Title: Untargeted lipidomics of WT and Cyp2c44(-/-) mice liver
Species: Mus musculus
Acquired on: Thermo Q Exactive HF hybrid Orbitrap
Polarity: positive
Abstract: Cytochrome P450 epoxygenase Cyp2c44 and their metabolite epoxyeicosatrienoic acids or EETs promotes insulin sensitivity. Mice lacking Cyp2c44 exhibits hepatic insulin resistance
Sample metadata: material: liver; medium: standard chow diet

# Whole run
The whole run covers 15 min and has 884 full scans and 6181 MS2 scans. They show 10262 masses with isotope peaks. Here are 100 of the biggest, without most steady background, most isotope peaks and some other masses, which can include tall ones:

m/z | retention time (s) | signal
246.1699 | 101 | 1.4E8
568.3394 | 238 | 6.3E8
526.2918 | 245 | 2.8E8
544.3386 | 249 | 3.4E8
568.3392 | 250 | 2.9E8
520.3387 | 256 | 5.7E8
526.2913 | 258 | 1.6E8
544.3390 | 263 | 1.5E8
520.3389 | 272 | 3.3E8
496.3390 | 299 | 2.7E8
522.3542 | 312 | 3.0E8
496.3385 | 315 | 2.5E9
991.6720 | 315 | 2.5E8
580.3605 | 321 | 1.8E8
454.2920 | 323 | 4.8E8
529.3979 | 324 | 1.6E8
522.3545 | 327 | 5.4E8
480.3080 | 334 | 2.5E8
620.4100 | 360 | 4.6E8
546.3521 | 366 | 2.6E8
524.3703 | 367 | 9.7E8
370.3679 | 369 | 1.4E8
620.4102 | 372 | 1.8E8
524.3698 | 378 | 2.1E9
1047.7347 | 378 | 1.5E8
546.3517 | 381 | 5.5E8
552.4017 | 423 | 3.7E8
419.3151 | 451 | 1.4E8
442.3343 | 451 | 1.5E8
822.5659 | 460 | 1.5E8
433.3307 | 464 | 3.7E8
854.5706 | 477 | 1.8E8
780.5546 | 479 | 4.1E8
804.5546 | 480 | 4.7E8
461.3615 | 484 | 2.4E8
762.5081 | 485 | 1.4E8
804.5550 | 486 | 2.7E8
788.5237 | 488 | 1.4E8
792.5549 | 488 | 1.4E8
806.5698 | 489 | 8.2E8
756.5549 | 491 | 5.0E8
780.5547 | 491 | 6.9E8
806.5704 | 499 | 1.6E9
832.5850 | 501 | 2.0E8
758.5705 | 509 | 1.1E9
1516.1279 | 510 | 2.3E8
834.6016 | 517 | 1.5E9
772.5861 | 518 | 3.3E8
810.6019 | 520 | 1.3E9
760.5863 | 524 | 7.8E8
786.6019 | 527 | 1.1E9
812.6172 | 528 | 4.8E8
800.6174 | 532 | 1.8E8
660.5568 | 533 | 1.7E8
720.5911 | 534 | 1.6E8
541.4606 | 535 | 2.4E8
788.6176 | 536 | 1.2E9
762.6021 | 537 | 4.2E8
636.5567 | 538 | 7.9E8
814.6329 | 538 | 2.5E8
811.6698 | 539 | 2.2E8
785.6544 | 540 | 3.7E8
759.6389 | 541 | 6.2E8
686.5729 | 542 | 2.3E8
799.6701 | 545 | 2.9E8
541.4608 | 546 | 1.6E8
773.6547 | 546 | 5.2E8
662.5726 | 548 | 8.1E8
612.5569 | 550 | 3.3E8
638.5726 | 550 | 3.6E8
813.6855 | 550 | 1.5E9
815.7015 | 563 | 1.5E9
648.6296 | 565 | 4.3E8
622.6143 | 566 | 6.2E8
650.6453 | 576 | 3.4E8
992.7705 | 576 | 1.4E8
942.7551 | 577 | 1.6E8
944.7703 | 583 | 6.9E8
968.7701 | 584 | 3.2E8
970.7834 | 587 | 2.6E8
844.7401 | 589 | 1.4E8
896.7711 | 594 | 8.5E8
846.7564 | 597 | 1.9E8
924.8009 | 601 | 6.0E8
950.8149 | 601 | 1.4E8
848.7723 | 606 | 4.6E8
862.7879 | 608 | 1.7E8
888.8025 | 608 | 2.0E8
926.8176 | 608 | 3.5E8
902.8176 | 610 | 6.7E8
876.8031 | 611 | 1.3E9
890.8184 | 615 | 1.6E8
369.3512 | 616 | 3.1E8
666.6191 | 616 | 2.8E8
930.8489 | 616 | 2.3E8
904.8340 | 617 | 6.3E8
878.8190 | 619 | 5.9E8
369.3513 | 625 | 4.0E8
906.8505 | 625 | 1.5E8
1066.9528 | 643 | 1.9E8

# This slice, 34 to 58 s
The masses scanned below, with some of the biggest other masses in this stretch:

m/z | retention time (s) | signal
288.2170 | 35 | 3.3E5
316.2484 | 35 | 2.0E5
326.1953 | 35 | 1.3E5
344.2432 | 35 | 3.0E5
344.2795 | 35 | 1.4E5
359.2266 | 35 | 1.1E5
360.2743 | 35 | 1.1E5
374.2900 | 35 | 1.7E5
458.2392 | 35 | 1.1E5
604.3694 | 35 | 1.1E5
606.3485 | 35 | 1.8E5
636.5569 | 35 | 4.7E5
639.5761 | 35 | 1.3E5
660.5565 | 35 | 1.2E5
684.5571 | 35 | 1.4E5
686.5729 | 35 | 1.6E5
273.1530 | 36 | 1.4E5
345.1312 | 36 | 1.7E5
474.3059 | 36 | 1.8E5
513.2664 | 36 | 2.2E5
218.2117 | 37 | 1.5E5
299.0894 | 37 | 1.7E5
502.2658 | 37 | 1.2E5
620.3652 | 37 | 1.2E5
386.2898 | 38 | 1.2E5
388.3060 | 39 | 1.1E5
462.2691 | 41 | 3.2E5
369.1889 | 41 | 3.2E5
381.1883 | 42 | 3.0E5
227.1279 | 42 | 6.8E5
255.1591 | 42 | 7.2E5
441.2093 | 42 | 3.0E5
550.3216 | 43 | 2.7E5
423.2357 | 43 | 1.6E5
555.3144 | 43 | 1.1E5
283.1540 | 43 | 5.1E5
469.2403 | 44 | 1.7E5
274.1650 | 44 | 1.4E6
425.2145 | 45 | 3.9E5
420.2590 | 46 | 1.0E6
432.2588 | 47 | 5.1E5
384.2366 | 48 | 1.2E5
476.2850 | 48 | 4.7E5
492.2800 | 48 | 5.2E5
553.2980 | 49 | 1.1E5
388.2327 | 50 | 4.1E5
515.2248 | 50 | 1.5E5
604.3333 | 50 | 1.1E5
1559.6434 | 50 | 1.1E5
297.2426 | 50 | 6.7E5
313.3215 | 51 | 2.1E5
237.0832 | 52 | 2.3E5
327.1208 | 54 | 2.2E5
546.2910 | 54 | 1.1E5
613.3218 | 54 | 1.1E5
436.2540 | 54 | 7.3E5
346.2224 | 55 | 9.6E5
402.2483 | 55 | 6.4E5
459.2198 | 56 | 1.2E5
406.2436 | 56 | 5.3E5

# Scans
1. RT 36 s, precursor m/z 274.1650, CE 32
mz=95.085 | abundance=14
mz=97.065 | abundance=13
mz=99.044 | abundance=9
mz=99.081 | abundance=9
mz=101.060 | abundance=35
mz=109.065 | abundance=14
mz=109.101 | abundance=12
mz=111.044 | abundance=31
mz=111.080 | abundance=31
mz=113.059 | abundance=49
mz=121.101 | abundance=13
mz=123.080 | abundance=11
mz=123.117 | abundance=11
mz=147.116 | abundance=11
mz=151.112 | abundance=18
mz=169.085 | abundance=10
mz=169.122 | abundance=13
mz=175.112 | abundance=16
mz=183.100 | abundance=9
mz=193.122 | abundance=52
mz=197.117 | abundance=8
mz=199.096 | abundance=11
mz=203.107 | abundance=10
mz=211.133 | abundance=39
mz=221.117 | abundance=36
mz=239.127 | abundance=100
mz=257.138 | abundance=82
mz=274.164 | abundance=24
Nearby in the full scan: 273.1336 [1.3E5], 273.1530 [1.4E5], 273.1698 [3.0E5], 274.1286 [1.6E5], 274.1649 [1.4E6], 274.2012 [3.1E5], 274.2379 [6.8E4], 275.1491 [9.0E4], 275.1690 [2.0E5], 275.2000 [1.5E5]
Composition C13H24NO5+; not identified further.
Fragment ions:
  274.164 = precursor
  257.138 = C13H21O5+ (loss of NH3)
  239.127 = C13H19O4+ (loss of H2O + NH3)
  221.117 = C13H17O3+ (loss of 2 H2O + NH3)
  211.133 = C12H19O3+ (loss of CH5NO2)
  203.107 = C13H15O2+
  199.096 = C10H15O4+ (loss of C3H9NO)
  197.117 = C11H17O3+ (loss of C2H7NO2)
  193.122 = C12H17O2+
  183.100 = C10H15O3+ (loss of C3H9NO2)
  175.112 = C12H15O+
  169.122 = C10H17O2+ (loss of C3H7NO3)
  169.085 = C9H13O3+ (loss of C4H11NO2)
  151.112 = C10H15O+ (loss of C3H9NO4)
  147.116 = C11H15+
  113.059 = C6H9O2+ (loss of C7H15NO3)
  111.080 = C7H11O+ (loss of C6H13NO4)
  111.044 = C6H7O2+ (loss of C7H17NO3)
  109.101 = C8H13+ (loss of C5H11NO5)
  109.065 = C7H9O+ (loss of C6H15NO4)
  101.060 = C5H9O2+ (loss of C8H15NO3)
  99.081 = C6H11O+ (loss of C7H13NO4)
  99.044 = C5H7O2+ (loss of C8H17NO3)
  97.065 = C6H9O+ (loss of C7H15NO4)
  95.085 = C7H11+ (loss of C6H13NO5)

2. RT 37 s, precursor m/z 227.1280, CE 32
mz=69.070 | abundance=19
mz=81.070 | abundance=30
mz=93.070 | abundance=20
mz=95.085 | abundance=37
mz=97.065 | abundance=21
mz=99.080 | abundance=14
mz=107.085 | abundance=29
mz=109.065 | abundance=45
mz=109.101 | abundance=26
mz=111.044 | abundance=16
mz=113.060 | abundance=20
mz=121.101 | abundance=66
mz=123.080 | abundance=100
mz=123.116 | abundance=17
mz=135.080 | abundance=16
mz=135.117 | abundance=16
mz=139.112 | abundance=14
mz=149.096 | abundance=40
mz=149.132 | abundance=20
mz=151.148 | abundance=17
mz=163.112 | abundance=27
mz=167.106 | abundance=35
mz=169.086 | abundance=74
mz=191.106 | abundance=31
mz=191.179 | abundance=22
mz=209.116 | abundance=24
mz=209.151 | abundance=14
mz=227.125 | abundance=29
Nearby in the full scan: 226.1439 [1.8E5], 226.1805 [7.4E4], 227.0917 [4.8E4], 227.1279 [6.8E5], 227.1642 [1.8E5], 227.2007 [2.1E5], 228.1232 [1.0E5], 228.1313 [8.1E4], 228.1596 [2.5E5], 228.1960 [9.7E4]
Composition C12H19O4+; not identified further.
Fragment ions:
  209.116 = C12H17O3+ (loss of H2O)
  191.106 = C12H15O2+ (loss of 2 H2O)
  169.086 = C9H13O3+ (loss of C3H6O)
  167.106 = C10H15O2+ (loss of C2H4O2)
  163.112 = C11H15O+ (loss of CH2O2 + H2O)
  149.132 = C11H17+ (loss of CH2O4)
  149.096 = C10H13O+ (loss of C2H6O3)
  139.112 = C9H15O+ (loss of C3H4O3)
  135.117 = C10H15+ (loss of C2H4O4)
  135.080 = C9H11O+ (loss of C3H8O3)
  113.060 = C6H9O2+ (loss of C6H10O2)
  111.044 = C6H7O2+ (loss of C6H12O2)
  109.101 = C8H13+ (loss of C4H6O4)
  109.065 = C7H9O+ (loss of C5H10O3)
  107.085 = C8H11+ (loss of C4H8O4)
  99.080 = C6H11O+ (loss of C6H8O3)
  97.065 = C6H9O+ (loss of C6H10O3)
  95.085 = C7H11+ (loss of C5H8O4)
  93.070 = C7H9+ (loss of C5H10O4)
  81.070 = C6H9+ (loss of C6H10O4)
  69.070 = C5H9+ (loss of C7H10O4)

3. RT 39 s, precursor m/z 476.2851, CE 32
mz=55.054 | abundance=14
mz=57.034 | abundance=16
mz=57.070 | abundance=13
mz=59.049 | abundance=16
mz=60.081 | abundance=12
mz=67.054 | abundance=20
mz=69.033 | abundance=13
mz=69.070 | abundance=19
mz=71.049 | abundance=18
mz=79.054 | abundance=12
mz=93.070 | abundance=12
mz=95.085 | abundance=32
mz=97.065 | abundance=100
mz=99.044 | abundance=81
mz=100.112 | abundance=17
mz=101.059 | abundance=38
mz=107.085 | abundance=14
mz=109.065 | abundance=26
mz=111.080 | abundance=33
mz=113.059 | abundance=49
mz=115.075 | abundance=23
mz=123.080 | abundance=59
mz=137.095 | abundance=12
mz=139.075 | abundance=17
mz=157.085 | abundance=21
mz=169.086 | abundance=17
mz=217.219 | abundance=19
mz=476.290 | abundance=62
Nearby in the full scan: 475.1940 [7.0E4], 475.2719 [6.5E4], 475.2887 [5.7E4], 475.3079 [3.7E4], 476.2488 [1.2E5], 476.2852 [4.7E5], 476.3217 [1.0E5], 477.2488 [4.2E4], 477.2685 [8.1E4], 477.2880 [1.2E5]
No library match. Formula candidates: C23H42NO9+ 0.65. Assuming C23H42NO9+: peaks explained: 169.086 C9H13O3+, 157.085 C8H13O3+, 139.075 C8H11O2+, 137.095 C9H13O+, 115.075 C6H11O2+, 113.059 C6H9O2+, 111.080 C7H11O+, 109.065 C7H9O+, 107.085 C8H11+, 101.059 C5H9O2+, 99.044 C5H7O2+, 97.065 C6H9O+, 95.085 C7H11+, 93.070 C7H9+, 79.054 C6H7+, 71.049 C4H7O+, 69.070 C5H9+, 69.033 C4H5O+, 67.054 C5H7+, 59.049 C3H7O+, 57.070 C4H9+, 57.034 C3H5O+, 55.054 C4H7+.

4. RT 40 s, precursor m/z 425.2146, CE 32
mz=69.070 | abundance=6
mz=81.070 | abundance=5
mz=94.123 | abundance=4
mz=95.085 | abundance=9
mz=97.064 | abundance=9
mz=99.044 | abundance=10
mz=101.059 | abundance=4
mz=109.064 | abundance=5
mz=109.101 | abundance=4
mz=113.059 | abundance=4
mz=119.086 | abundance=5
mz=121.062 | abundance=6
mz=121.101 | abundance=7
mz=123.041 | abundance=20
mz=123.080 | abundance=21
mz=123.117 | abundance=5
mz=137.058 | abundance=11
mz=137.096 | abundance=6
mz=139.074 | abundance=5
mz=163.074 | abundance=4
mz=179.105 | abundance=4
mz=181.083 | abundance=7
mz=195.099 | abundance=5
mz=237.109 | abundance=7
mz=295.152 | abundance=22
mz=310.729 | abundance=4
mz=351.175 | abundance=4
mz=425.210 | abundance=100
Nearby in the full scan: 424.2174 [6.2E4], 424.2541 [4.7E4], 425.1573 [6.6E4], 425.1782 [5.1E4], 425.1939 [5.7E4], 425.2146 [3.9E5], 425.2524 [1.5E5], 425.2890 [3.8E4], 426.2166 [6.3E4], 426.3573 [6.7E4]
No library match. Formula candidates: C20H34NaO8+ 0.30. Fragments with one fitting formula: 119.086 C9H11+, 109.101 C8H13+, 95.085 C7H11+, 81.070 C6H9+, 69.070 C5H9+.

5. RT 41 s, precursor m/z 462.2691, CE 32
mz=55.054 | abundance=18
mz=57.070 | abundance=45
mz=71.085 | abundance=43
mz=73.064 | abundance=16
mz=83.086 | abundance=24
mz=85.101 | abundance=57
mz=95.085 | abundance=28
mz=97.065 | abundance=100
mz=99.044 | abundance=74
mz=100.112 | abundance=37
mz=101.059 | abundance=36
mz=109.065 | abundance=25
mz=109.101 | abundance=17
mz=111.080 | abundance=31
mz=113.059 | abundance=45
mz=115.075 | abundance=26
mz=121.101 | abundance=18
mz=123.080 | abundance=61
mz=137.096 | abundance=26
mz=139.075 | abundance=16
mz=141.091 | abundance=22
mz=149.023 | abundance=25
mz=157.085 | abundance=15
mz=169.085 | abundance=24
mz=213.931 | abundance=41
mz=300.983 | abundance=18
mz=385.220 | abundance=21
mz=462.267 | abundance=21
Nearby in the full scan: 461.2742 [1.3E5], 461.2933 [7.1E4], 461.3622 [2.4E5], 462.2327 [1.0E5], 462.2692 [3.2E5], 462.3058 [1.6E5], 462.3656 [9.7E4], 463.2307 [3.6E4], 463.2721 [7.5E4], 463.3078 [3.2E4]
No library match. Formula candidates: C22H40NO9+ 0.54. Assuming C22H40NO9+: assigned product ions: 385.220 C20H33O7+, 169.085 C9H13O3+, 157.085 C8H13O3+, 149.023 C8H5O3+, 141.091 C8H13O2+, 139.075 C8H11O2+, 137.096 C9H13O+, 115.075 C6H11O2+, 113.059 C6H9O2+, 111.080 C7H11O+, 109.101 C8H13+, 109.065 C7H9O+, 101.059 C5H9O2+, 99.044 C5H7O2+, 97.065 C6H9O+, 95.085 C7H11+, 85.101 C6H13+, 83.086 C6H11+, 73.064 C4H9O+, 71.085 C5H11+, 57.070 C4H9+, 55.054 C4H7+. The spectrum may be mixed.

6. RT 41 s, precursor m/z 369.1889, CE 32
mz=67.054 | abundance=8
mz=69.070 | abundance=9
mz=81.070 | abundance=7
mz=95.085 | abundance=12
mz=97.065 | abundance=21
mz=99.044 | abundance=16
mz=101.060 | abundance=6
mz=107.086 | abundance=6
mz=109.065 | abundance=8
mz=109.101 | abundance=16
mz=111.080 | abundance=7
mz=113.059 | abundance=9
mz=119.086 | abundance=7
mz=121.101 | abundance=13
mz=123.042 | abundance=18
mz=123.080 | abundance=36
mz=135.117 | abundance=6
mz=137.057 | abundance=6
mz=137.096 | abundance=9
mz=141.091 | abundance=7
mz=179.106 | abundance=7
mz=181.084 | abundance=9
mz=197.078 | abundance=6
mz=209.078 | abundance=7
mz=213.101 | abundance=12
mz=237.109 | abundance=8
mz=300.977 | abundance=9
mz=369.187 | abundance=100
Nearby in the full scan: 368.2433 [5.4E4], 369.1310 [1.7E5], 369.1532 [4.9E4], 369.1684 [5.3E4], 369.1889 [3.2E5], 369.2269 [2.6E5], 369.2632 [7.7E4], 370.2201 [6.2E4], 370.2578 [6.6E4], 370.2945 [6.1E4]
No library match. Formula candidates: C17H30NaO7+ 0.12. Fragments with one fitting formula: 135.117 C10H15+, 119.086 C9H11+, 109.101 C8H13+, 107.086 C8H11+, 95.085 C7H11+, 81.070 C6H9+, 69.070 C5H9+, 67.054 C5H7+. The spectrum may be mixed.

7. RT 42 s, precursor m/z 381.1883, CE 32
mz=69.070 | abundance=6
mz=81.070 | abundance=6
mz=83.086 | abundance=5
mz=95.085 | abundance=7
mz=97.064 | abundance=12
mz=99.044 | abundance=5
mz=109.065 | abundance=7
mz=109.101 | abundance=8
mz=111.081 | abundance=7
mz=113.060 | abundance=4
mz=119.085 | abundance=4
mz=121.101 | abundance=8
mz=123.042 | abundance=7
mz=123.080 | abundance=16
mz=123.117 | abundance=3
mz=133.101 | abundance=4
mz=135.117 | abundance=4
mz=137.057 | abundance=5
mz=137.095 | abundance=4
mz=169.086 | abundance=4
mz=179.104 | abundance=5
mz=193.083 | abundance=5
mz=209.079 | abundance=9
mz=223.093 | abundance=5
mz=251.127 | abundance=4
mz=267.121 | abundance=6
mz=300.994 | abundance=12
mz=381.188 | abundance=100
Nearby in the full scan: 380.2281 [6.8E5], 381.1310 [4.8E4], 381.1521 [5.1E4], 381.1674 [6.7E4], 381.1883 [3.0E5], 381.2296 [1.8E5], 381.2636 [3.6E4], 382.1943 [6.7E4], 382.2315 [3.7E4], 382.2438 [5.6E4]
Likely formula C18H30O7 ([M+Na]+, ion C18H30NaO7+). The spectrum may be mixed.
Fragment ions:
  381.188 = precursor
  251.127 = C14H19O4+
  223.093 = C10H16NaO4+ (loss of C8H14O3)
  209.079 = C9H14NaO4+ (loss of C9H16O3)
  193.083 = C9H14NaO3+ (loss of C9H16O4)
  179.104 = C9H16NaO2+
  169.086 = C9H13O3+
  137.095 = C9H13O+
  137.057 = C6H10NaO2+
  135.117 = C10H15+
  133.101 = C10H13+
  123.042 = C5H8NaO2+
  119.085 = C9H11+
  113.060 = C6H9O2+
  111.081 = C7H11O+
  109.101 = C8H13+
  109.065 = C7H9O+
  99.044 = C5H7O2+
  97.064 = C6H9O+
  95.085 = C7H11+
  83.086 = C6H11+
  81.070 = C6H9+
  69.070 = C5H9+

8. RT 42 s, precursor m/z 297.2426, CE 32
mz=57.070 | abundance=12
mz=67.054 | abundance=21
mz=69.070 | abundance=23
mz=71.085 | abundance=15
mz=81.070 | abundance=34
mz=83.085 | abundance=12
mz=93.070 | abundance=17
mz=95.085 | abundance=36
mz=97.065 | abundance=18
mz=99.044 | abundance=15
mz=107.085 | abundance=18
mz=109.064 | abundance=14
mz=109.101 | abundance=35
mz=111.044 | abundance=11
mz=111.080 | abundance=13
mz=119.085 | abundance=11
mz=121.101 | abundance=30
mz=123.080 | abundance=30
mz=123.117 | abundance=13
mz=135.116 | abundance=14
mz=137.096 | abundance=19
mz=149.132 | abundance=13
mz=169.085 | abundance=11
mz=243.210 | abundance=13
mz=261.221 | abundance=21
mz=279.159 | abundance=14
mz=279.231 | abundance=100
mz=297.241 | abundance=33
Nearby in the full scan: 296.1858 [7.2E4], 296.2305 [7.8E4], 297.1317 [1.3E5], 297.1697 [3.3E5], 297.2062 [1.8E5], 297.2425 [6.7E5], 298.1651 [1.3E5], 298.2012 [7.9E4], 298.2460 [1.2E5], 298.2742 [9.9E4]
Composition C18H33O3+; not identified further.
Fragment ions:
  297.241 = precursor
  279.231 = C18H31O2+ (loss of H2O)
  261.221 = C18H29O+ (loss of 2 H2O)
  243.210 = C18H27+ (loss of 3 H2O)
  169.085 = C9H13O3+ (loss of C9H20)
  149.132 = C11H17+ (loss of C7H16O3)
  137.096 = C9H13O+ (loss of C9H20O2)
  135.116 = C10H15+ (loss of C8H18O3)
  119.085 = C9H11+
  111.080 = C7H11O+ (loss of C11H22O2)
  111.044 = C6H7O2+ (loss of C12H26O)
  109.101 = C8H13+ (loss of C10H20O3)
  109.064 = C7H9O+ (loss of C11H24O2)
  107.085 = C8H11+ (loss of C10H22O3)
  99.044 = C5H7O2+ (loss of C13H26O)
  97.065 = C6H9O+
  95.085 = C7H11+
  93.070 = C7H9+
  83.085 = C6H11+
  81.070 = C6H9+
  71.085 = C5H11+
  69.070 = C5H9+
  67.054 = C5H7+
  57.070 = C4H9+

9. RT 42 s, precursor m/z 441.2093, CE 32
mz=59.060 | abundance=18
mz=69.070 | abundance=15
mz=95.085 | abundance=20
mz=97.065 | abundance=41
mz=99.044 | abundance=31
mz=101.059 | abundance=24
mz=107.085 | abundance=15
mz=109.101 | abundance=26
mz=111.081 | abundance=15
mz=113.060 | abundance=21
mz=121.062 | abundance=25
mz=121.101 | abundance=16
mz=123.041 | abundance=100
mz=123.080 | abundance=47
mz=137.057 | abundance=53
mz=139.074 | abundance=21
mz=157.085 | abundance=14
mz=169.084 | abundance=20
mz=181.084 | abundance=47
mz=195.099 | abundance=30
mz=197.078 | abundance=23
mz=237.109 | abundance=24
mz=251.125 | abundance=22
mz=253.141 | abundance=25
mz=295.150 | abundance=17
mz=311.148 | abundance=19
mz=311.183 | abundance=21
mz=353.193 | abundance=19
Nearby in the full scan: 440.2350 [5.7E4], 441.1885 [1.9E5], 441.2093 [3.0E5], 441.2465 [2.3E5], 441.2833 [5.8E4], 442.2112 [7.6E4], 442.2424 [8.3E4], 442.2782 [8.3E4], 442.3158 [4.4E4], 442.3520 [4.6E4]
Tentative composition C20H34NaO9+. The spectrum may be mixed.
Fragment ions:
  353.193 = C17H30NaO6+ (loss of C3H4O3)
  311.148 = C16H23O6+
  295.150 = C14H24NaO5+ (loss of C6H10O4)
  253.141 = C12H22NaO4+ (loss of C8H12O5)
  251.125 = C12H20NaO4+ (loss of C8H14O5)
  237.109 = C11H18NaO4+
  197.078 = C8H14NaO4+
  195.099 = C9H16NaO3+
  181.084 = C8H14NaO3+
  157.085 = C8H13O3+
  137.057 = C6H10NaO2+
  123.041 = C5H8NaO2+
  121.062 = C6H10NaO+
  113.060 = C6H9O2+
  111.081 = C7H11O+
  109.101 = C8H13+
  107.085 = C8H11+
  101.059 = C5H9O2+
  99.044 = C5H7O2+
  97.065 = C6H9O+
  95.085 = C7H11+
  69.070 = C5H9+

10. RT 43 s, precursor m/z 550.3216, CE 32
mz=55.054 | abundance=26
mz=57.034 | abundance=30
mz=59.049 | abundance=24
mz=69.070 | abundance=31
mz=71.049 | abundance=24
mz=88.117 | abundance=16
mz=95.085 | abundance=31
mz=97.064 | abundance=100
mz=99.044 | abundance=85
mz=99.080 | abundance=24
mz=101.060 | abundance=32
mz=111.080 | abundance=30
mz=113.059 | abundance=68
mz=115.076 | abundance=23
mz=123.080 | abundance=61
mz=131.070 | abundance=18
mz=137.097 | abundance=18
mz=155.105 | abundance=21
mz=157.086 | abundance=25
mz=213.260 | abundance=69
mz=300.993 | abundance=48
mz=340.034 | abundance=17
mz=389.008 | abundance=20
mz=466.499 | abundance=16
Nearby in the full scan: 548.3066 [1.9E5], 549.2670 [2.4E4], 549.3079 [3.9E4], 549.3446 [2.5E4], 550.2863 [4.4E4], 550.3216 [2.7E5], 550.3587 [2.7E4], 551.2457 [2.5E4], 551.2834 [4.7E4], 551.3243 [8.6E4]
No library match. Formula: undetermined. Fragments with one fitting formula: 137.097 C9H13O+, 115.076 C6H11O2+, 95.085 C7H11+, 69.070 C5H9+, 59.049 C3H7O+, 57.034 C3H5O+, 55.054 C4H7+.

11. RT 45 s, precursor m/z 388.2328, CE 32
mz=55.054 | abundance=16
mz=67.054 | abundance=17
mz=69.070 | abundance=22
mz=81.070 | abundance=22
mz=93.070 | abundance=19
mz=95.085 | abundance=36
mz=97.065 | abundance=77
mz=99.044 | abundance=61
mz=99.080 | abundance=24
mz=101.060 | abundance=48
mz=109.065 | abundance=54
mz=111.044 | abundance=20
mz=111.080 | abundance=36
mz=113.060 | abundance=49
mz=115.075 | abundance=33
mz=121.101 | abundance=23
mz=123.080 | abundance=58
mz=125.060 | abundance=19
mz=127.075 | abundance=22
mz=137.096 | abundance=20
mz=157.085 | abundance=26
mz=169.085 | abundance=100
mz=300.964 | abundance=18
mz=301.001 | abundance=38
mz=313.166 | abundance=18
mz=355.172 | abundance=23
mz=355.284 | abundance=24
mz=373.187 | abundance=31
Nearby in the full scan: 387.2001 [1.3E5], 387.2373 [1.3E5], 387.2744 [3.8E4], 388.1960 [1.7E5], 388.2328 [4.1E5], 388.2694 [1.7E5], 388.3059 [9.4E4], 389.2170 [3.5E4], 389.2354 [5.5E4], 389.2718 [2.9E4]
Tentative composition C19H34NO7+. This ion alone may not settle the call. The spectrum may be mixed.
Fragment ions:
  313.166 = C16H25O6+ (loss of C3H9NO)
  169.085 = C9H13O3+
  157.085 = C8H13O3+
  137.096 = C9H13O+
  127.075 = C7H11O2+
  125.060 = C7H9O2+
  115.075 = C6H11O2+
  113.060 = C6H9O2+
  111.080 = C7H11O+
  111.044 = C6H7O2+
  109.065 = C7H9O+
  101.060 = C5H9O2+
  99.080 = C6H11O+
  99.044 = C5H7O2+
  97.065 = C6H9O+
  95.085 = C7H11+
  93.070 = C7H9+
  81.070 = C6H9+
  69.070 = C5H9+
  67.054 = C5H7+
  55.054 = C4H7+

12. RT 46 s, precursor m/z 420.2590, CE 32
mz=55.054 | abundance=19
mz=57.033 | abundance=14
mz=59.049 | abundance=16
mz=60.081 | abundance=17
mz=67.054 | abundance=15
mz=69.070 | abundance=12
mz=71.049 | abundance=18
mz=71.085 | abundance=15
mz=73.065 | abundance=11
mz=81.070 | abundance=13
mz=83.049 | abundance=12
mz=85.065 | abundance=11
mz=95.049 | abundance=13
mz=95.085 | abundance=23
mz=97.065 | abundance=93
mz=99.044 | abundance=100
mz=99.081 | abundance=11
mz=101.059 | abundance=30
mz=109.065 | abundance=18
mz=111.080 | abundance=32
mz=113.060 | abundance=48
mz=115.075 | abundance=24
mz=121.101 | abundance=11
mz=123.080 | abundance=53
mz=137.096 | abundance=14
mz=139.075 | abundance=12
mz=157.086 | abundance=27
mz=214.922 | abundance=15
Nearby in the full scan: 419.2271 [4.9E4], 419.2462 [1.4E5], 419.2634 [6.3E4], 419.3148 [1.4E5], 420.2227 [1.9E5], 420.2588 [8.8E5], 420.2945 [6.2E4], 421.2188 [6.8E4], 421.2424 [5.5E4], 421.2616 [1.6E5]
Likely formula C20H34O8 ([M+NH4]+, ion C20H38NO8+).
Fragment ions:
  157.086 = C8H13O3+
  139.075 = C8H11O2+
  137.096 = C9H13O+
  115.075 = C6H11O2+
  113.060 = C6H9O2+
  111.080 = C7H11O+
  109.065 = C7H9O+
  101.059 = C5H9O2+
  99.081 = C6H11O+
  99.044 = C5H7O2+
  97.065 = C6H9O+
  95.085 = C7H11+
  95.049 = C6H7O+
  85.065 = C5H9O+
  83.049 = C5H7O+
  81.070 = C6H9+
  73.065 = C4H9O+
  71.085 = C5H11+
  71.049 = C4H7O+
  69.070 = C5H9+
  67.054 = C5H7+
  59.049 = C3H7O+
  57.033 = C3H5O+
  55.054 = C4H7+

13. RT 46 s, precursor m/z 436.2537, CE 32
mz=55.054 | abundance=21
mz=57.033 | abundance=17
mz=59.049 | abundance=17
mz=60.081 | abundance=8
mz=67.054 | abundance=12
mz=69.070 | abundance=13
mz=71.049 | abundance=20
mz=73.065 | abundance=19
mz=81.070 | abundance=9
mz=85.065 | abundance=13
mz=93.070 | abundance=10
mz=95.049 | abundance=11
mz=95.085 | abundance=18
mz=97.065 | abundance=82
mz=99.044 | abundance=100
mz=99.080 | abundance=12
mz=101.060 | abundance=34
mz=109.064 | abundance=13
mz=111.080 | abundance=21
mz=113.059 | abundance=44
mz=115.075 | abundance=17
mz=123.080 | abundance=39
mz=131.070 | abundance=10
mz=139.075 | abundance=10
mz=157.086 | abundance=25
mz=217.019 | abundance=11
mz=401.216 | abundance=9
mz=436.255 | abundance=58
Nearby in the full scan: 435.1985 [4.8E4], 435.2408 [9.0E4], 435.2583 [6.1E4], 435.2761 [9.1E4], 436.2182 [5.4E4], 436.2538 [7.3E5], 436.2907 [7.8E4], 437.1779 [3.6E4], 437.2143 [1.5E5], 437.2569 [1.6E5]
Likely formula C20H34O9 ([M+NH4]+, ion C20H38NO9+).
Fragment ions:
  436.255 = precursor
  401.216 = C20H33O8+ (loss of H2O + NH3)
  157.086 = C8H13O3+
  139.075 = C8H11O2+
  131.070 = C6H11O3+
  115.075 = C6H11O2+
  113.059 = C6H9O2+
  111.080 = C7H11O+
  109.064 = C7H9O+
  101.060 = C5H9O2+
  99.080 = C6H11O+
  99.044 = C5H7O2+
  97.065 = C6H9O+
  95.085 = C7H11+
  95.049 = C6H7O+
  93.070 = C7H9+
  85.065 = C5H9O+
  81.070 = C6H9+
  73.065 = C4H9O+
  71.049 = C4H7O+
  69.070 = C5H9+
  67.054 = C5H7+
  59.049 = C3H7O+
  57.033 = C3H5O+
  55.054 = C4H7+

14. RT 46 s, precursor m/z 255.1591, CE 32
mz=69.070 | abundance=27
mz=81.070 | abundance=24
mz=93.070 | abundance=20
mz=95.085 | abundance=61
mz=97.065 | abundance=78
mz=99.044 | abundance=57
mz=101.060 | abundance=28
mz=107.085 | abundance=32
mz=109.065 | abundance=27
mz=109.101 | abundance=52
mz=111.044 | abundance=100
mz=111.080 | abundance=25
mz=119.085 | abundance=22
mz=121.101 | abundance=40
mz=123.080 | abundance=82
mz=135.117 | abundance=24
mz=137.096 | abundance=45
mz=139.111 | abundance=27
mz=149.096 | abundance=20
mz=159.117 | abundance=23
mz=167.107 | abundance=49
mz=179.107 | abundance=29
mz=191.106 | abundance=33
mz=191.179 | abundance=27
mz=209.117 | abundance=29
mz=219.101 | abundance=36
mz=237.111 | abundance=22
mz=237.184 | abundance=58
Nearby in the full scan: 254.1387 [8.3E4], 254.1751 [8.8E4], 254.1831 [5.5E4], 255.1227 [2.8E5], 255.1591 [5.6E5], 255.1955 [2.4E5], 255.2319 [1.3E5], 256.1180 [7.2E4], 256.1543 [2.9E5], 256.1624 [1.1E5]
Likely formula C14H22O4 ([M+H]+, ion C14H23O4+). The spectrum may be mixed.
Fragment ions:
  209.117 = C12H17O3+ (loss of C2H6O)
  191.106 = C12H15O2+
  179.107 = C11H15O2+ (loss of C3H8O2)
  167.107 = C10H15O2+ (loss of C4H8O2)
  159.117 = C12H15+
  149.096 = C10H13O+ (loss of C4H10O3)
  139.111 = C9H15O+ (loss of C5H8O3)
  137.096 = C9H13O+ (loss of C5H10O3)
  135.117 = C10H15+ (loss of C4H8O4)
  119.085 = C9H11+ (loss of C5H12O4)
  111.080 = C7H11O+ (loss of C7H12O3)
  111.044 = C6H7O2+ (loss of C8H16O2)
  109.101 = C8H13+ (loss of C6H10O4)
  109.065 = C7H9O+ (loss of C7H14O3)
  107.085 = C8H11+ (loss of C6H12O4)
  101.060 = C5H9O2+ (loss of C9H14O2)
  99.044 = C5H7O2+ (loss of C9H16O2)
  97.065 = C6H9O+ (loss of C8H14O3)
  95.085 = C7H11+ (loss of C7H12O4)
  93.070 = C7H9+ (loss of C7H14O4)
  81.070 = C6H9+ (loss of C8H14O4)
  69.070 = C5H9+ (loss of C9H14O4)

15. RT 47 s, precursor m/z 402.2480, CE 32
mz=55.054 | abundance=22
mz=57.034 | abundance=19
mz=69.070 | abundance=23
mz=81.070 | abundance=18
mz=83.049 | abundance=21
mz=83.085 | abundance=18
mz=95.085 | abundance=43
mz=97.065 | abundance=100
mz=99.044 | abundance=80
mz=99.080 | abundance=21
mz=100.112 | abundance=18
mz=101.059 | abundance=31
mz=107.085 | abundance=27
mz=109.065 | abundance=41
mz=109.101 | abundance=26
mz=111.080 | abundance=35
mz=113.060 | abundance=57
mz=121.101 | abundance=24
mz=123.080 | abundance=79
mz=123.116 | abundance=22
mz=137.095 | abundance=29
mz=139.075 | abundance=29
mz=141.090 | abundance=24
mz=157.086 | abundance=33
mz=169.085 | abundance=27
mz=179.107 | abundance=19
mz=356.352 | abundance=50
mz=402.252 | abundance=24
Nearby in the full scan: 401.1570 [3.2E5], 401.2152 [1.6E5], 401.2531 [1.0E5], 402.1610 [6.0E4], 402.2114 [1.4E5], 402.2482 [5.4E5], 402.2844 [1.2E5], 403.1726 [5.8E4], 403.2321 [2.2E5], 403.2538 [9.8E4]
Tentative composition C20H36NO7+.
Fragment ions:
  402.252 = precursor
  179.107 = C11H15O2+
  169.085 = C9H13O3+
  157.086 = C8H13O3+
  141.090 = C8H13O2+
  139.075 = C8H11O2+
  137.095 = C9H13O+
  113.060 = C6H9O2+
  111.080 = C7H11O+
  109.101 = C8H13+
  109.065 = C7H9O+
  107.085 = C8H11+
  101.059 = C5H9O2+
  99.080 = C6H11O+
  99.044 = C5H7O2+
  97.065 = C6H9O+
  95.085 = C7H11+
  83.085 = C6H11+
  83.049 = C5H7O+
  81.070 = C6H9+
  69.070 = C5H9+
  57.034 = C3H5O+
  55.054 = C4H7+

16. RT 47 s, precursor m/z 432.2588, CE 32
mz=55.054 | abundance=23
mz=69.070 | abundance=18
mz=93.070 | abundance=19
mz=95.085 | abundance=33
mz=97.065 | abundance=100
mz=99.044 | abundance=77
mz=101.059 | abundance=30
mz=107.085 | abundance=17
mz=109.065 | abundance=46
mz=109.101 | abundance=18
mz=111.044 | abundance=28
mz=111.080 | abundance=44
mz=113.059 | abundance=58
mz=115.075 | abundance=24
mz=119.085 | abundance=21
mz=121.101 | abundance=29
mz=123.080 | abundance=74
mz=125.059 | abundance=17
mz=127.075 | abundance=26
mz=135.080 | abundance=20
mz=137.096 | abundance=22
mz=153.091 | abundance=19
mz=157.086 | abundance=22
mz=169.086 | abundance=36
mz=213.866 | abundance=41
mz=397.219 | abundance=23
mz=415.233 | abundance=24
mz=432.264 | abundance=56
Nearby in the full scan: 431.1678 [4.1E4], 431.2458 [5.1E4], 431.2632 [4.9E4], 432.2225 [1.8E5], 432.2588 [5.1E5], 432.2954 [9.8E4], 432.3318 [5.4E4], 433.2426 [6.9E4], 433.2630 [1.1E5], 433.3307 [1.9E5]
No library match. Formula candidates: C21H38NO8+ 0.85. Assuming C21H38NO8+: assigned product ions: 415.233 C21H35O8+, 169.086 C9H13O3+, 157.086 C8H13O3+, 153.091 C9H13O2+, 137.096 C9H13O+, 135.080 C9H11O+, 127.075 C7H11O2+, 125.059 C7H9O2+, 119.085 C9H11+, 115.075 C6H11O2+, 113.059 C6H9O2+, 111.080 C7H11O+, 111.044 C6H7O2+, 109.101 C8H13+, 109.065 C7H9O+, 107.085 C8H11+, 101.059 C5H9O2+, 99.044 C5H7O2+, 97.065 C6H9O+, 95.085 C7H11+, 93.070 C7H9+, 69.070 C5H9+, 55.054 C4H7+. Mass differences fit NH3 to 415.233.

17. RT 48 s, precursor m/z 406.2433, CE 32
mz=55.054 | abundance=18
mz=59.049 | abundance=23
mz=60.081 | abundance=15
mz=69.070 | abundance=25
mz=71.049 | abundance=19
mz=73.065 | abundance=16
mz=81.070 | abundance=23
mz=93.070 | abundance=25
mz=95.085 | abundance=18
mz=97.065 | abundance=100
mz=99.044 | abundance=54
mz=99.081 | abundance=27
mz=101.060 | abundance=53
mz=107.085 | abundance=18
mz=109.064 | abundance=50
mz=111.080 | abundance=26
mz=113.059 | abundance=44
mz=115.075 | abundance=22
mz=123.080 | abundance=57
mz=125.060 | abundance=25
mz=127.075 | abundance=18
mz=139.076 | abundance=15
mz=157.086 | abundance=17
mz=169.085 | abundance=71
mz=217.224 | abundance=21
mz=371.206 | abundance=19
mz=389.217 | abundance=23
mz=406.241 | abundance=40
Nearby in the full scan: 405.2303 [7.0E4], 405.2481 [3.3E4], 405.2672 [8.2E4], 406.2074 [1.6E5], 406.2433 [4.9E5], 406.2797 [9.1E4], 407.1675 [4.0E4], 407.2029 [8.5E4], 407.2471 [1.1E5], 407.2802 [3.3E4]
Likely formula C19H32O8 ([M+NH4]+, ion C19H36NO8+).
Fragment ions:
  406.241 = precursor
  389.217 = C19H33O8+ (loss of NH3)
  371.206 = C19H31O7+ (loss of H2O + NH3)
  169.085 = C9H13O3+
  157.086 = C8H13O3+
  139.076 = C8H11O2+
  127.075 = C7H11O2+
  125.060 = C7H9O2+
  115.075 = C6H11O2+
  113.059 = C6H9O2+
  111.080 = C7H11O+
  109.064 = C7H9O+
  107.085 = C8H11+
  101.060 = C5H9O2+
  99.081 = C6H11O+
  99.044 = C5H7O2+
  97.065 = C6H9O+
  95.085 = C7H11+
  93.070 = C7H9+
  81.070 = C6H9+
  73.065 = C4H9O+
  71.049 = C4H7O+
  69.070 = C5H9+
  59.049 = C3H7O+
  55.054 = C4H7+

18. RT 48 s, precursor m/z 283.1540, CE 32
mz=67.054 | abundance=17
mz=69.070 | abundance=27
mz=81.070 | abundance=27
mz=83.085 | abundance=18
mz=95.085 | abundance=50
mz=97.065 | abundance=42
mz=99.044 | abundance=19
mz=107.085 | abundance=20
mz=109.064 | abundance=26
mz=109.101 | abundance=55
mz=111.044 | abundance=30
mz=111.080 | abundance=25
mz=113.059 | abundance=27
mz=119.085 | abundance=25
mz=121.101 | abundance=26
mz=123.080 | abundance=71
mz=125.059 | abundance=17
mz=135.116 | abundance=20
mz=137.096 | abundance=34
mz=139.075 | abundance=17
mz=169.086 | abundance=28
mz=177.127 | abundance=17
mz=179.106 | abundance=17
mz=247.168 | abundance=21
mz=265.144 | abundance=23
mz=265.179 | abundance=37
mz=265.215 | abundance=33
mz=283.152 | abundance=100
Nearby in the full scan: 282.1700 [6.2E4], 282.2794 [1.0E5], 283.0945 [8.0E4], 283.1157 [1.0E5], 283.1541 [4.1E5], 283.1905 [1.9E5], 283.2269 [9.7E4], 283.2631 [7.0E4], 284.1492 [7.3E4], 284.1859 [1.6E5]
Likely formula C15H22O5 ([M+H]+, ion C15H23O5+). The spectrum may be mixed.
Chance of each structure for C15H22O5 [M+H]+:
  17% artemisinin, CC1CCC2C(C)C(=O)OC3OC4(C)CCC1C32OO4
  9% CC(C=CC1(O)C2(C)COC1(C)CC(O)C2)=CC(=O)O
  5% CC1CCC23OOC(C)(O2)C2OC3(C1)C(C)C(=O)C2C
  69% other
Fragment ions:
  283.152 = precursor
  265.144 = C15H21O4+ (loss of H2O)
  179.106 = C11H15O2+ (loss of C4H8O3)
  177.127 = C12H17O+ (loss of C3H6O4)
  169.086 = C9H13O3+ (loss of C6H10O2)
  139.075 = C8H11O2+ (loss of C7H12O3)
  137.096 = C9H13O+ (loss of C6H10O4)
  135.116 = C10H15+ (loss of C5H8O5)
  125.059 = C7H9O2+ (loss of C8H14O3)
  119.085 = C9H11+ (loss of C6H12O5)
  113.059 = C6H9O2+ (loss of C9H14O3)
  111.080 = C7H11O+ (loss of C8H12O4)
  111.044 = C6H7O2+ (loss of C9H16O3)
  109.101 = C8H13+ (loss of C7H10O5)
  109.064 = C7H9O+ (loss of C8H14O4)
  107.085 = C8H11+ (loss of C7H12O5)
  99.044 = C5H7O2+ (loss of C10H16O3)
  97.065 = C6H9O+ (loss of C9H14O4)
  95.085 = C7H11+ (loss of C8H12O5)
  83.085 = C6H11+
  81.070 = C6H9+
  69.070 = C5H9+
  67.054 = C5H7+

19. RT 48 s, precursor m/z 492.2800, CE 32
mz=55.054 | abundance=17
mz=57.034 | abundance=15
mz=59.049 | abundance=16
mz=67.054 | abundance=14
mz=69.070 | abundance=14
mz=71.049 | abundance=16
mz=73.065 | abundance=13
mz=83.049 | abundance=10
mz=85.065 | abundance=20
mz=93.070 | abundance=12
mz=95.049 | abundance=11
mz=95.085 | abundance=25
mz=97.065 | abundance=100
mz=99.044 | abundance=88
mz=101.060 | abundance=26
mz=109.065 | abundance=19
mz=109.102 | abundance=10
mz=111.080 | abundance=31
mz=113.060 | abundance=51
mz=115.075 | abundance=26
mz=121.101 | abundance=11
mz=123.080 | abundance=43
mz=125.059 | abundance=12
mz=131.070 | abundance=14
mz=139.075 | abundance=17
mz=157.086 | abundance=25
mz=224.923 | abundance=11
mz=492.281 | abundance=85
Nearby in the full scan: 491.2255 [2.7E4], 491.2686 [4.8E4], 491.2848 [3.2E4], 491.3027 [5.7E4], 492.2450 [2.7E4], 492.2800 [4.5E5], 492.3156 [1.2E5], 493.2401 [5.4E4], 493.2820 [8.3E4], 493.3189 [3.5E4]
Composition C23H42NO10+; not identified further. This scan alone may not settle the call.
Fragment ions:
  492.281 = precursor
  157.086 = C8H13O3+
  139.075 = C8H11O2+
  131.070 = C6H11O3+
  125.059 = C7H9O2+
  115.075 = C6H11O2+
  113.060 = C6H9O2+
  111.080 = C7H11O+
  109.102 = C8H13+
  109.065 = C7H9O+
  101.060 = C5H9O2+
  99.044 = C5H7O2+
  97.065 = C6H9O+
  95.085 = C7H11+
  95.049 = C6H7O+
  93.070 = C7H9+
  85.065 = C5H9O+
  83.049 = C5H7O+
  73.065 = C4H9O+
  71.049 = C4H7O+
  69.070 = C5H9+
  67.054 = C5H7+
  59.049 = C3H7O+
  57.034 = C3H5O+
  55.054 = C4H7+

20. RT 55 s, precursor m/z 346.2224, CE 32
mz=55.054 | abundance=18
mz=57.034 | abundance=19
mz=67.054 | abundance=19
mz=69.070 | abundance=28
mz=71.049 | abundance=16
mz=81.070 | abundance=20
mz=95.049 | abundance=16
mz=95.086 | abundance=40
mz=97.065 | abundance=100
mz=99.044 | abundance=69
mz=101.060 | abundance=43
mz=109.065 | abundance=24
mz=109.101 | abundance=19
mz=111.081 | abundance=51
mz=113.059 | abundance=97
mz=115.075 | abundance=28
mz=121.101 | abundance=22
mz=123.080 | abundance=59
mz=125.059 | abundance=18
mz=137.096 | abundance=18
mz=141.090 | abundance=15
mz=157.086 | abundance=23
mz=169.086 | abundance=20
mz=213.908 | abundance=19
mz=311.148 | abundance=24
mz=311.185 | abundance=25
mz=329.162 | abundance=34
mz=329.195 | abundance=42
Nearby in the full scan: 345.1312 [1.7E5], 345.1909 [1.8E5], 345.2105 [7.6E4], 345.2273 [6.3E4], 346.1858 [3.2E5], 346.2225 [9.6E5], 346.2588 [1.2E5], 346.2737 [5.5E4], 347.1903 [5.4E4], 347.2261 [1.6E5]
Likely formula C17H28O6 ([M+NH4]+, ion C17H32NO6+).
Fragment ions:
  329.195 = C17H29O6+ (loss of NH3)
  311.185 = C17H27O5+ (loss of H2O + NH3)
  169.086 = C9H13O3+ (loss of C8H19NO3)
  157.086 = C8H13O3+ (loss of C9H19NO3)
  141.090 = C8H13O2+
  137.096 = C9H13O+
  125.059 = C7H9O2+
  115.075 = C6H11O2+
  113.059 = C6H9O2+
  111.081 = C7H11O+
  109.101 = C8H13+
  109.065 = C7H9O+
  101.060 = C5H9O2+
  99.044 = C5H7O2+
  97.065 = C6H9O+
  95.086 = C7H11+
  95.049 = C6H7O+
  81.070 = C6H9+
  71.049 = C4H7O+
  69.070 = C5H9+
  67.054 = C5H7+
  57.034 = C3H5O+
  55.054 = C4H7+

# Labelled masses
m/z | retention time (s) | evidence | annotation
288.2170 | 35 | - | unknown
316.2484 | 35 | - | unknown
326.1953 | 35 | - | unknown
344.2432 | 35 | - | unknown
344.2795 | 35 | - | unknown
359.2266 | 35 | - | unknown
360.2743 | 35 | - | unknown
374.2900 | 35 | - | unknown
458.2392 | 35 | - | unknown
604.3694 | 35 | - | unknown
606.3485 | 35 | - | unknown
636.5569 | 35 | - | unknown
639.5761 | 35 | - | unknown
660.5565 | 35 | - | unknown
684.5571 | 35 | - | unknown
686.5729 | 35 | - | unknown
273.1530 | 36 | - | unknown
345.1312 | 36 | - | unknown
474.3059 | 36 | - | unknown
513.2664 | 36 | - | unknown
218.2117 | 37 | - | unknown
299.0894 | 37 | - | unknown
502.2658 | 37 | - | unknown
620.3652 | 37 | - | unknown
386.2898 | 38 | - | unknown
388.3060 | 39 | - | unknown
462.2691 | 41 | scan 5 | unknown
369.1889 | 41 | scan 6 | unknown
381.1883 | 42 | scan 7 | probably C18H30O7 [M+Na]+ (the spectrum may be mixed)
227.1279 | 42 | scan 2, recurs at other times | C12H19O4+ (perhaps background, or a peak's tail)
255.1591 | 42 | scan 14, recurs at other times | probably C14H22O4 [M+H]+ (the spectrum may be mixed) (perhaps background, or a peak's tail)
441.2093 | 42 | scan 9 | tentatively C20H34NaO9+ (the spectrum may be mixed)
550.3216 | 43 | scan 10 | unknown
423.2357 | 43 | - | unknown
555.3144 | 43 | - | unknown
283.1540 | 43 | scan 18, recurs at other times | probably C15H22O5 [M+H]+ (the spectrum may be mixed) (perhaps background, or a peak's tail)
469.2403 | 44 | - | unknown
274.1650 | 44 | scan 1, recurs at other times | C13H24NO5+ (perhaps background, or a peak's tail)
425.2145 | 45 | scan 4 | unknown
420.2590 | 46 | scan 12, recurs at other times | probably C20H34O8 [M+NH4]+ (perhaps background, or a peak's tail)
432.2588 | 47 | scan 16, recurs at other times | unknown (perhaps background, or a peak's tail)
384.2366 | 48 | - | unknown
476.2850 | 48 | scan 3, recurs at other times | unknown (perhaps background, or a peak's tail)
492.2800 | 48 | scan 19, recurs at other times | probably C23H42NO10+ (perhaps background, or a peak's tail)
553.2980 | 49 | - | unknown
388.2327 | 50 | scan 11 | tentatively C19H34NO7+ (the spectrum may be mixed)
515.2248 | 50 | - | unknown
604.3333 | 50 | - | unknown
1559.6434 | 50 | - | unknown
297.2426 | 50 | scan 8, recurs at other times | C18H33O3+ (perhaps background, or a peak's tail)
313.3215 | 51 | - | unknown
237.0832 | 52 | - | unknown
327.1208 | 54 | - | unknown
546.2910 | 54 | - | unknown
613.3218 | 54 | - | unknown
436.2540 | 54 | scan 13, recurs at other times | probably C20H34O9 [M+NH4]+ (perhaps background, or a peak's tail)
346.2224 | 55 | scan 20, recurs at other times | probably C17H28O6 [M+NH4]+ (perhaps background, or a peak's tail)
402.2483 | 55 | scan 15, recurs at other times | tentatively C20H36NO7+ (perhaps background, or a peak's tail)
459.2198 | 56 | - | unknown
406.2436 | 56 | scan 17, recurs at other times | probably C19H32O8 [M+NH4]+ (perhaps background, or a peak's tail)